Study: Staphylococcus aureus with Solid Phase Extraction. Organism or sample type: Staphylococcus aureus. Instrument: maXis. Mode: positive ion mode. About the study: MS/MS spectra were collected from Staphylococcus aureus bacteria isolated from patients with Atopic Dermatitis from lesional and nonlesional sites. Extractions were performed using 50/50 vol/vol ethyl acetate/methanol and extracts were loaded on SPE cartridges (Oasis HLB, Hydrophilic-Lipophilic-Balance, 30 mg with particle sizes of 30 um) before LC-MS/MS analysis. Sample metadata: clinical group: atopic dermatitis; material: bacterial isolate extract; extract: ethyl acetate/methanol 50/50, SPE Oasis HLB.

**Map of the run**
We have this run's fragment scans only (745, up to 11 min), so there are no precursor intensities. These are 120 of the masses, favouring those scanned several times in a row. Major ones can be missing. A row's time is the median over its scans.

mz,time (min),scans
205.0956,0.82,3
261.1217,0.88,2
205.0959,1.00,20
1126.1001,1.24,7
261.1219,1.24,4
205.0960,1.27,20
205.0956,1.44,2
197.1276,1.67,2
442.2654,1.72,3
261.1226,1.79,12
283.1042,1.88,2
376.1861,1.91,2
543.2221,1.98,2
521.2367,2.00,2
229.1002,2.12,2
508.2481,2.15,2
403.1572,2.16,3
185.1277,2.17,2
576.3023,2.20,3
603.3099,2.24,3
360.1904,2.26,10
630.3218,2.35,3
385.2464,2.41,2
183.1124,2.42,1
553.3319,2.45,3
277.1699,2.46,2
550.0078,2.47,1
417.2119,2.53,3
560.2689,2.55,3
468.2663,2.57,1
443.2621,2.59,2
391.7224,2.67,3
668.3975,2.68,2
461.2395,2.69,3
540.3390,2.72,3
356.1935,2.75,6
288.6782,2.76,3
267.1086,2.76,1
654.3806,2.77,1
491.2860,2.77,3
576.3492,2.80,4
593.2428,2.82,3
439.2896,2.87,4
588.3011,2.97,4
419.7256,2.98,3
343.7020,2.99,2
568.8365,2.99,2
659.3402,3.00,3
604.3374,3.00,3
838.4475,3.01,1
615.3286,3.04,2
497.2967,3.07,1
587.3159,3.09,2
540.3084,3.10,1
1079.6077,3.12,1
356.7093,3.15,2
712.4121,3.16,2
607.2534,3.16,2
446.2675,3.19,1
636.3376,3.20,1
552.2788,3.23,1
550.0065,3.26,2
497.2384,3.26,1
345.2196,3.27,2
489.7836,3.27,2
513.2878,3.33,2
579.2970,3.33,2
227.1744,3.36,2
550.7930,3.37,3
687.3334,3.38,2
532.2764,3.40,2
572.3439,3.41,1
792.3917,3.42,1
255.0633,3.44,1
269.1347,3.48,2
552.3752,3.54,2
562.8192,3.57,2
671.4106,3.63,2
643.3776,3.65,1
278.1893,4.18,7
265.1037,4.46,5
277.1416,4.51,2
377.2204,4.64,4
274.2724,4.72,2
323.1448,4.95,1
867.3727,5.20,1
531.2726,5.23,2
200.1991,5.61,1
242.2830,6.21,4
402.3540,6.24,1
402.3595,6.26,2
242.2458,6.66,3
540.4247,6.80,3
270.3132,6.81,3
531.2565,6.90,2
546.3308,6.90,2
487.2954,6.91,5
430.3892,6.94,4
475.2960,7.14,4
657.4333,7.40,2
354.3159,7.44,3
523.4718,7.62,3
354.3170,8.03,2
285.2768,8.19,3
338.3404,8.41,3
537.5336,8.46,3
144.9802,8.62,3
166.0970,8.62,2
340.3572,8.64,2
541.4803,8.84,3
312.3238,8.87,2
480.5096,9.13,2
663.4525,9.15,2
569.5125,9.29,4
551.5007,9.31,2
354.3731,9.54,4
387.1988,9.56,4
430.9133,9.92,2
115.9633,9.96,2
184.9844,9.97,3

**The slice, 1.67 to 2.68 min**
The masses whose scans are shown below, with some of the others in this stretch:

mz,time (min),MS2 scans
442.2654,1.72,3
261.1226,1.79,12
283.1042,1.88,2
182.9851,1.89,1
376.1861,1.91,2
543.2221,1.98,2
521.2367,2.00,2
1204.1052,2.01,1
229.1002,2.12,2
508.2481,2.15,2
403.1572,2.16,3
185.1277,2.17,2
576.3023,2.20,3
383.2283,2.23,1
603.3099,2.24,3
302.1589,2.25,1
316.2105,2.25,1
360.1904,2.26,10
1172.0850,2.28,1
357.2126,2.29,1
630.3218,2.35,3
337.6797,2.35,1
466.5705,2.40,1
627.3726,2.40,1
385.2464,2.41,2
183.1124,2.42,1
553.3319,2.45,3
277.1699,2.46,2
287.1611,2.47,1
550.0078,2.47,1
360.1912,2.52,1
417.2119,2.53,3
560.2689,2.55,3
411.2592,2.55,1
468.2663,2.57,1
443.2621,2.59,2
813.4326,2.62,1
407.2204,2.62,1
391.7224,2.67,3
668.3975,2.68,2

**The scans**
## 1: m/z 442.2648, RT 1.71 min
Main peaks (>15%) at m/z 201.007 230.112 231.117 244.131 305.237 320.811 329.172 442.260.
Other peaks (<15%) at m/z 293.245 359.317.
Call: Ion C20H36N5O6+, likely [M+H]+ of C20H35N5O6; structure open. A better scan would help confirm this.
Peak formulas, by exact mass:
- 442.260 C20H36N5O6+ (precursor)
- 230.112 C9H16N3O4+

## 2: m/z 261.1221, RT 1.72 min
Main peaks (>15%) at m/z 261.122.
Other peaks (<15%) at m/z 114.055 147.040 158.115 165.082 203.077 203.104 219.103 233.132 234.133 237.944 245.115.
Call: Ion formula C14H17N2O3+; adduct and structure open. A better scan would help confirm this.

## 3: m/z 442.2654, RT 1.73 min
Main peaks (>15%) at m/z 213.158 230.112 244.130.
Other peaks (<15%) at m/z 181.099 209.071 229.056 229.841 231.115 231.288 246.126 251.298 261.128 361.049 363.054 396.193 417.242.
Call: Ion C20H36N5O6+, likely [M+H]+ of C20H35N5O6; structure open. A better scan would help confirm this.
Peak formulas, by exact mass:
- 244.130 C10H18N3O4+
- 230.112 C9H16N3O4+
- 229.056 C7H9N4O5+
- 213.158 C11H21N2O2+
- 209.071 C13H9N2O+
- 181.099 C14H13+
Structure candidates for C20H35N5O6 [M+H]+, most likely first:
- 0.08 CCC(C)C(N)C(=O)NC(C(=O)N1CCCC1C(=O)NC(CC(N)=O)C(=O)O)C(C)C (in silico)
- 0.04 CC(C)CC(N)C(=O)NC(C(=O)N1CCCC1C(=O)NC(CC(N)=O)C(=O)O)C(C)C (in silico)
- 0.88 other

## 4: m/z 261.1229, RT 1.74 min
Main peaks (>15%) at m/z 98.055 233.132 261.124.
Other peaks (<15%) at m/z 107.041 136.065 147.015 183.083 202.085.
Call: Ion formula probably C14H17N2O3+. A better scan would help confirm this.

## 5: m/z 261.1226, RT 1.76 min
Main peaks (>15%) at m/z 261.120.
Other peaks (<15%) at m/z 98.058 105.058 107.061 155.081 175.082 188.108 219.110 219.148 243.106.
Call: Ion formula C14H17N2O3+; adduct and structure open. A better scan would help confirm this.
Peak formulas, by exact mass:
- 261.120 C14H17N2O3+ (precursor)
- 219.110 C12H15N2O2+
- 188.108 C12H14NO+
- 155.081 C7H11N2O2+
- 107.061 C6H7N2+
- 98.058 C5H8NO+
Structure candidates for C14H16N2O3 [M+H]+, most likely first:
- 0.30 cyclo(tyrosyl-prolyl), O=C1NC(Cc2ccc(O)cc2)C(=O)N2CCCC12
- 0.70 other

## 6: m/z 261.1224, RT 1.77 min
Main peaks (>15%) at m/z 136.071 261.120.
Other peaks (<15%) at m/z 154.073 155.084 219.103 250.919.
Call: Ion formula C14H17N2O3+; adduct and structure open.

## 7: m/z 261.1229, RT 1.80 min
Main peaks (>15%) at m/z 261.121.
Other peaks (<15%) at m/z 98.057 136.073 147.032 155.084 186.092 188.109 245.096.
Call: Tentatively cyclo(tyrosyl-prolyl), O=C1NC(Cc2ccc(O)cc2)C(=O)N2CCCC12 or a related isomer (C14H16N2O3, [M+H]+).

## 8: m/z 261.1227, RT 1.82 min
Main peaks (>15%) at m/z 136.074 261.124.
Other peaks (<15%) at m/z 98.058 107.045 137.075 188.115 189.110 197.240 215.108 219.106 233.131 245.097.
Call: Tentatively cyclo(tyrosyl-prolyl), O=C1NC(Cc2ccc(O)cc2)C(=O)N2CCCC12 or a related isomer (C14H16N2O3, [M+H]+).

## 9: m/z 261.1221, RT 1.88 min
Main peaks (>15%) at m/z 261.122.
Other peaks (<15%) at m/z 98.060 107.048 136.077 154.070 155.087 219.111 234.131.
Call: Tentatively cyclo(tyrosyl-prolyl), O=C1NC(Cc2ccc(O)cc2)C(=O)N2CCCC12 or a related isomer (C14H16N2O3, [M+H]+). Likely class: Carboxylic acids and derivatives. A better scan would help confirm this.
Peak formulas, by exact mass:
- 261.122 C14H17N2O3+ (precursor)
- 219.111 C12H15N2O2+
- 107.048 C7H7O+
- 98.060 C5H8NO+
Structure candidates for C14H16N2O3 [M+H]+, most likely first:
- 0.31 cyclo(tyrosyl-prolyl), O=C1NC(Cc2ccc(O)cc2)C(=O)N2CCCC12
- 0.69 other

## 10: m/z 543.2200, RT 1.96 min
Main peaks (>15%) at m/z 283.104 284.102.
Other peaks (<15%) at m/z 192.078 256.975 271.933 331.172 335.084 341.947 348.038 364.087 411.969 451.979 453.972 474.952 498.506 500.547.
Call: Ion formula C28H32N4NaO6+; adduct and structure open. A better scan would help confirm this.
Peak formulas, by exact mass:
- 364.087 C17H15N3NaO5+

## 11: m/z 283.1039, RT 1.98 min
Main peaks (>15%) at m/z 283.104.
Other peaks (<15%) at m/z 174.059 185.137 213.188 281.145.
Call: Ion formula C14H16N2NaO3+; adduct and structure open. This ion alone may not settle the call.

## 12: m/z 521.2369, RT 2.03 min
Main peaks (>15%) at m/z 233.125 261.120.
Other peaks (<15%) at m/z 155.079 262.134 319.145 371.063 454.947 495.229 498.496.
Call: Ion formula C28H33N4O6+; adduct and structure open. A better scan would help confirm this.
Peak formulas, by exact mass:
- 262.134 C17H16N3+

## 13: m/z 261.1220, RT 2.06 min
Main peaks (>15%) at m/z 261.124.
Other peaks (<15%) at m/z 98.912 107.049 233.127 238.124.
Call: Ion C14H17N2O3+, likely [M+H]+ of C14H16N2O3; structure open. A better scan would help confirm this.
Peak formulas, by exact mass:
- 261.124 C14H17N2O3+ (precursor)
- 233.127 C13H17N2O2+
- 107.049 C7H7O+
Structure candidates for C14H16N2O3 [M+H]+, most likely first:
- 0.32 cyclo(tyrosyl-prolyl), O=C1NC(Cc2ccc(O)cc2)C(=O)N2CCCC12
- 0.68 other

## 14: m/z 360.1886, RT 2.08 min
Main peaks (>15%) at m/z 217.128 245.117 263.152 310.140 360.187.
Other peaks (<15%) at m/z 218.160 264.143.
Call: Ion C19H26N3O4+, likely [M+H]+ of C19H25N3O4; structure open. A better scan would help confirm this.
Peak formulas, by exact mass:
- 360.187 C19H26N3O4+ (precursor)
- 263.152 C18H19N2+
- 245.117 C15H17O3+
Structure candidates for C19H25N3O4 [M+H]+, most likely first:
- 0.21 Pro-Phe-Pro, O=C(NC(Cc1ccccc1)C(=O)N1CCCC1C(=O)O)C1CCCN1
- 0.13 Phe-Pro-Pro, NC(Cc1ccccc1)C(=O)N1CCCC1C(=O)N1CCCC1C(=O)O
- 0.03 Pro-Pro-Phe, O=C(O)C(Cc1ccccc1)NC(=O)C1CCCN1C(=O)C1CCCN1
- 0.03 CC(O)C1C(=O)N2CCCC2C(=O)NC(Cc2ccccc2)C(=O)N1C (in silico)
- 0.60 other

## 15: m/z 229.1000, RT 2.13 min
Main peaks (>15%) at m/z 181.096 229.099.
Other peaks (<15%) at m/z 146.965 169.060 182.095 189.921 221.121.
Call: Ion C10H17N2O2S+, likely [M+H]+ of C10H16N2O2S; structure open. A better scan would help confirm this.
Peak formulas, by exact mass:
- 229.099 C10H17N2O2S+ (precursor)
- 181.096 C9H13N2O2+
Structure candidates for C10H16N2O2S [M+H]+, most likely first:
- 0.31 cyclo(methionylpropyl), CSCCC1NC(=O)C2CCCN2C1=O
- 0.03 CSCCc1ncc(C(C)C)n(O)c1=O
- 0.66 other

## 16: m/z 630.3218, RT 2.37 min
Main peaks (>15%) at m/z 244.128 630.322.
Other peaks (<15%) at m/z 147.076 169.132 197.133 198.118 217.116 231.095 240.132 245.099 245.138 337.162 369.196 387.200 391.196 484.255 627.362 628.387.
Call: Ion C30H44N7O8+, likely [M+H]+ of C30H43N7O8; structure open. Likely class: Polypeptides. A better scan would help confirm this.
Peak formulas, by exact mass:
- 630.322 C30H44N7O8+ (precursor)
- 484.255 C25H34N5O5+
- 369.196 C13H29N4O8+
- 197.133 C15H17+
- 147.076 C5H11N2O3+
Structure candidates for C30H43N7O8 [M+H]+, most likely first:
- 0.20 NCCCCC(NC(=O)C1CCC(=O)N1)C(=O)NC(Cc1ccccc1)C(=O)N1CCCC1C(=O)NC(CCC(N)=O)C(=O)O (in silico)
- 0.80 other

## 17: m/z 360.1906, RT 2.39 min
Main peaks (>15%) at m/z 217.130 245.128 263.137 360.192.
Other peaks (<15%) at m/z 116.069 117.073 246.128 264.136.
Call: Likely Pro-Phe-Pro, O=C(NC(Cc1ccccc1)C(=O)N1CCCC1C(=O)O)C1CCCN1 or a close isomer (C19H25N3O4, [M+H]+). Likely class: Polypeptides.
Peak formulas, by exact mass:
- 360.192 C19H26N3O4+ (precursor)
- 263.137 C14H19N2O3+
- 245.128 C14H17N2O2+
- 116.069 C5H10NO2+

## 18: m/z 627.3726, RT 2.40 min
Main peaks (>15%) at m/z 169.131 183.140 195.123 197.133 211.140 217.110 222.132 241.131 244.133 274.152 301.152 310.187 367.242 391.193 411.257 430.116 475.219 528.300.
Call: Ion C29H51N6O9+, likely [M+H]+ of C29H50N6O9; structure open. A better scan would help confirm this.
Peak formulas, by exact mass:
- 528.300 C24H42N5O8+
- 244.133 C15H18NO2+
- 211.140 C6H19N4O4+
Structure candidates for C29H50N6O9 [M+H]+, most likely first:
- 0.14 CCC(C)C(NC(=O)C1CCCN1C(=O)C(N)C(C)C)C(=O)NC(C(=O)N1CCCC1C(=O)NC(C(=O)O)C(C)O)C(C)O
- 0.86 other

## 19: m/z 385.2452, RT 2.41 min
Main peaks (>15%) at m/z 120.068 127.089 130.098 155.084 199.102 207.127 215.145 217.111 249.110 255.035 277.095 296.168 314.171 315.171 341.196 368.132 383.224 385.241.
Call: Ion formula C18H33N4O5+; adduct and structure open. A better scan would help confirm this.

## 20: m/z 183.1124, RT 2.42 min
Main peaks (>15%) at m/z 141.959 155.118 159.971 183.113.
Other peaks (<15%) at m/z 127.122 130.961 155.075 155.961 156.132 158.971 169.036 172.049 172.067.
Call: Ion C9H15N2O2+, likely [M+H]+ of C9H14N2O2; structure open.
Peak formulas, by exact mass:
- 183.113 C9H15N2O2+ (precursor)
- 155.118 C8H15N2O+
- 127.122 C7H15N2+

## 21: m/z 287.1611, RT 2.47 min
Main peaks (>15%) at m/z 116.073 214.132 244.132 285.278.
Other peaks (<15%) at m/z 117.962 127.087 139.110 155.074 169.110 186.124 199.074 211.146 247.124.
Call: Ion formula probably C13H23N2O5+. A better scan would help confirm this. Much of the strong signal is not assigned to this ion.

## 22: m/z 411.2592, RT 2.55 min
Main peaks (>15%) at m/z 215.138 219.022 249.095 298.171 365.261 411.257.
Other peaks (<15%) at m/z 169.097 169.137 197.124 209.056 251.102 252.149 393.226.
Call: Ion formula probably C20H35N4O5+. A better scan would help confirm this.

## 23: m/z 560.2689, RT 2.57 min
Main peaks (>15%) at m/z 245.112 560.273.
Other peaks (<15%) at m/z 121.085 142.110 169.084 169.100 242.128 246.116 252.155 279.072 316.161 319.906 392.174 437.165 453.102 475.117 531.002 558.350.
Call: Likely CC(N)C(=O)N1CCCC1C(=O)NC(Cc1ccccc1)C(=O)N1CCCC1C(=O)NC(CCC(=O)O)C(=O)O or a close isomer (C27H37N5O8, [M+H]+). A better scan would help confirm this.
Peak formulas, by exact mass:
- 560.273 C27H38N5O8+ (precursor)
- 392.174 C14H26N5O8+
- 252.155 C9H22N3O5+
- 245.112 C10H17N2O5+
- 242.128 C14H16N3O+
- 169.100 C13H13+
- 121.085 C5H13O3+

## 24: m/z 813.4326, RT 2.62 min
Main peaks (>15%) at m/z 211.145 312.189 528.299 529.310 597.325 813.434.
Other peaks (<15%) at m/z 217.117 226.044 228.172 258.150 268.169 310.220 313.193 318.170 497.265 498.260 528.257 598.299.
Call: Ion C36H61N8O13+, likely [M+H]+ of C36H60N8O13; structure open. A better scan would help confirm this.

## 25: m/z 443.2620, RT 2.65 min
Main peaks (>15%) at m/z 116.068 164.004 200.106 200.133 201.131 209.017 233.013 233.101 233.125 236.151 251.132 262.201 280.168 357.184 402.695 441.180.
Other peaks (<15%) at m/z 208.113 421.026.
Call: Ion formula C22H36N4NaO4+; adduct and structure open. A better scan would help confirm this.
Peak formulas, by exact mass:
- 262.201 C13H28NO4+
- 208.113 C15H14N+
- 201.131 C6H18N4NaO2+

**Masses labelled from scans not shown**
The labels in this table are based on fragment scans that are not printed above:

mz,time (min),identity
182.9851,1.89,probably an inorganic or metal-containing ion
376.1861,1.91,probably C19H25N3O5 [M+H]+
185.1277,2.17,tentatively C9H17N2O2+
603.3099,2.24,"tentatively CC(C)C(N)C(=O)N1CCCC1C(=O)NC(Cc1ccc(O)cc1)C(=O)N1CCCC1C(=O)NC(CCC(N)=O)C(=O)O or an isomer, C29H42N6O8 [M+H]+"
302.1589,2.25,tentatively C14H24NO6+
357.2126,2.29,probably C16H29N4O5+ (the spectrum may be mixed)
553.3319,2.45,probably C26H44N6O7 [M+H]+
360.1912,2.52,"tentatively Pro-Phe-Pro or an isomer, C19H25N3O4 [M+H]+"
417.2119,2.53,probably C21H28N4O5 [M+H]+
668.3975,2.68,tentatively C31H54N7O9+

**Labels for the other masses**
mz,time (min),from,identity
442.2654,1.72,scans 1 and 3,probably C20H35N5O6 [M+H]+
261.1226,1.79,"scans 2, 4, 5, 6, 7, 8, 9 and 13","tentatively cyclo(tyrosyl-prolyl) or an isomer, C14H16N2O3 [M+H]+"
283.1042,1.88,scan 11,probably C14H16N2NaO3+
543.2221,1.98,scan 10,probably C28H32N4NaO6+
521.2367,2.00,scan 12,probably C28H33N4O6+
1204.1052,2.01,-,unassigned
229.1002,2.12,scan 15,probably C10H16N2O2S [M+H]+
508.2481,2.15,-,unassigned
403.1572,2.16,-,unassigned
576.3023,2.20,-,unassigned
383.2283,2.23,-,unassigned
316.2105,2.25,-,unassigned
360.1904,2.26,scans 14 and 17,"likely Pro-Phe-Pro or an isomer, C19H25N3O4 [M+H]+"
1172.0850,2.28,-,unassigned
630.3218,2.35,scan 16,probably C30H43N7O8 [M+H]+
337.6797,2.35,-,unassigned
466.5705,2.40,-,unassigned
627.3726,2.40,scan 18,probably C29H50N6O9 [M+H]+
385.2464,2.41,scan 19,probably C18H33N4O5+
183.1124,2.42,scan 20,probably C9H14N2O2 [M+H]+
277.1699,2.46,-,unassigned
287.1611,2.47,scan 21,tentatively C13H23N2O5+ (the spectrum may be mixed)
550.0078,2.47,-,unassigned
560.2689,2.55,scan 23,"likely CC(N)C(=O)N1CCCC1C(=O)NC(Cc1ccccc1)C(=O)N1CCCC1C(=O)NC(CCC(=O)O)C(=O)O or an isomer, C27H37N5O8 [M+H]+"
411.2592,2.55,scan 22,tentatively C20H35N4O5+
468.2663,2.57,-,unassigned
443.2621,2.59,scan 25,probably C22H36N4NaO4+
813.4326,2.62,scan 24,probably C36H60N8O13 [M+H]+
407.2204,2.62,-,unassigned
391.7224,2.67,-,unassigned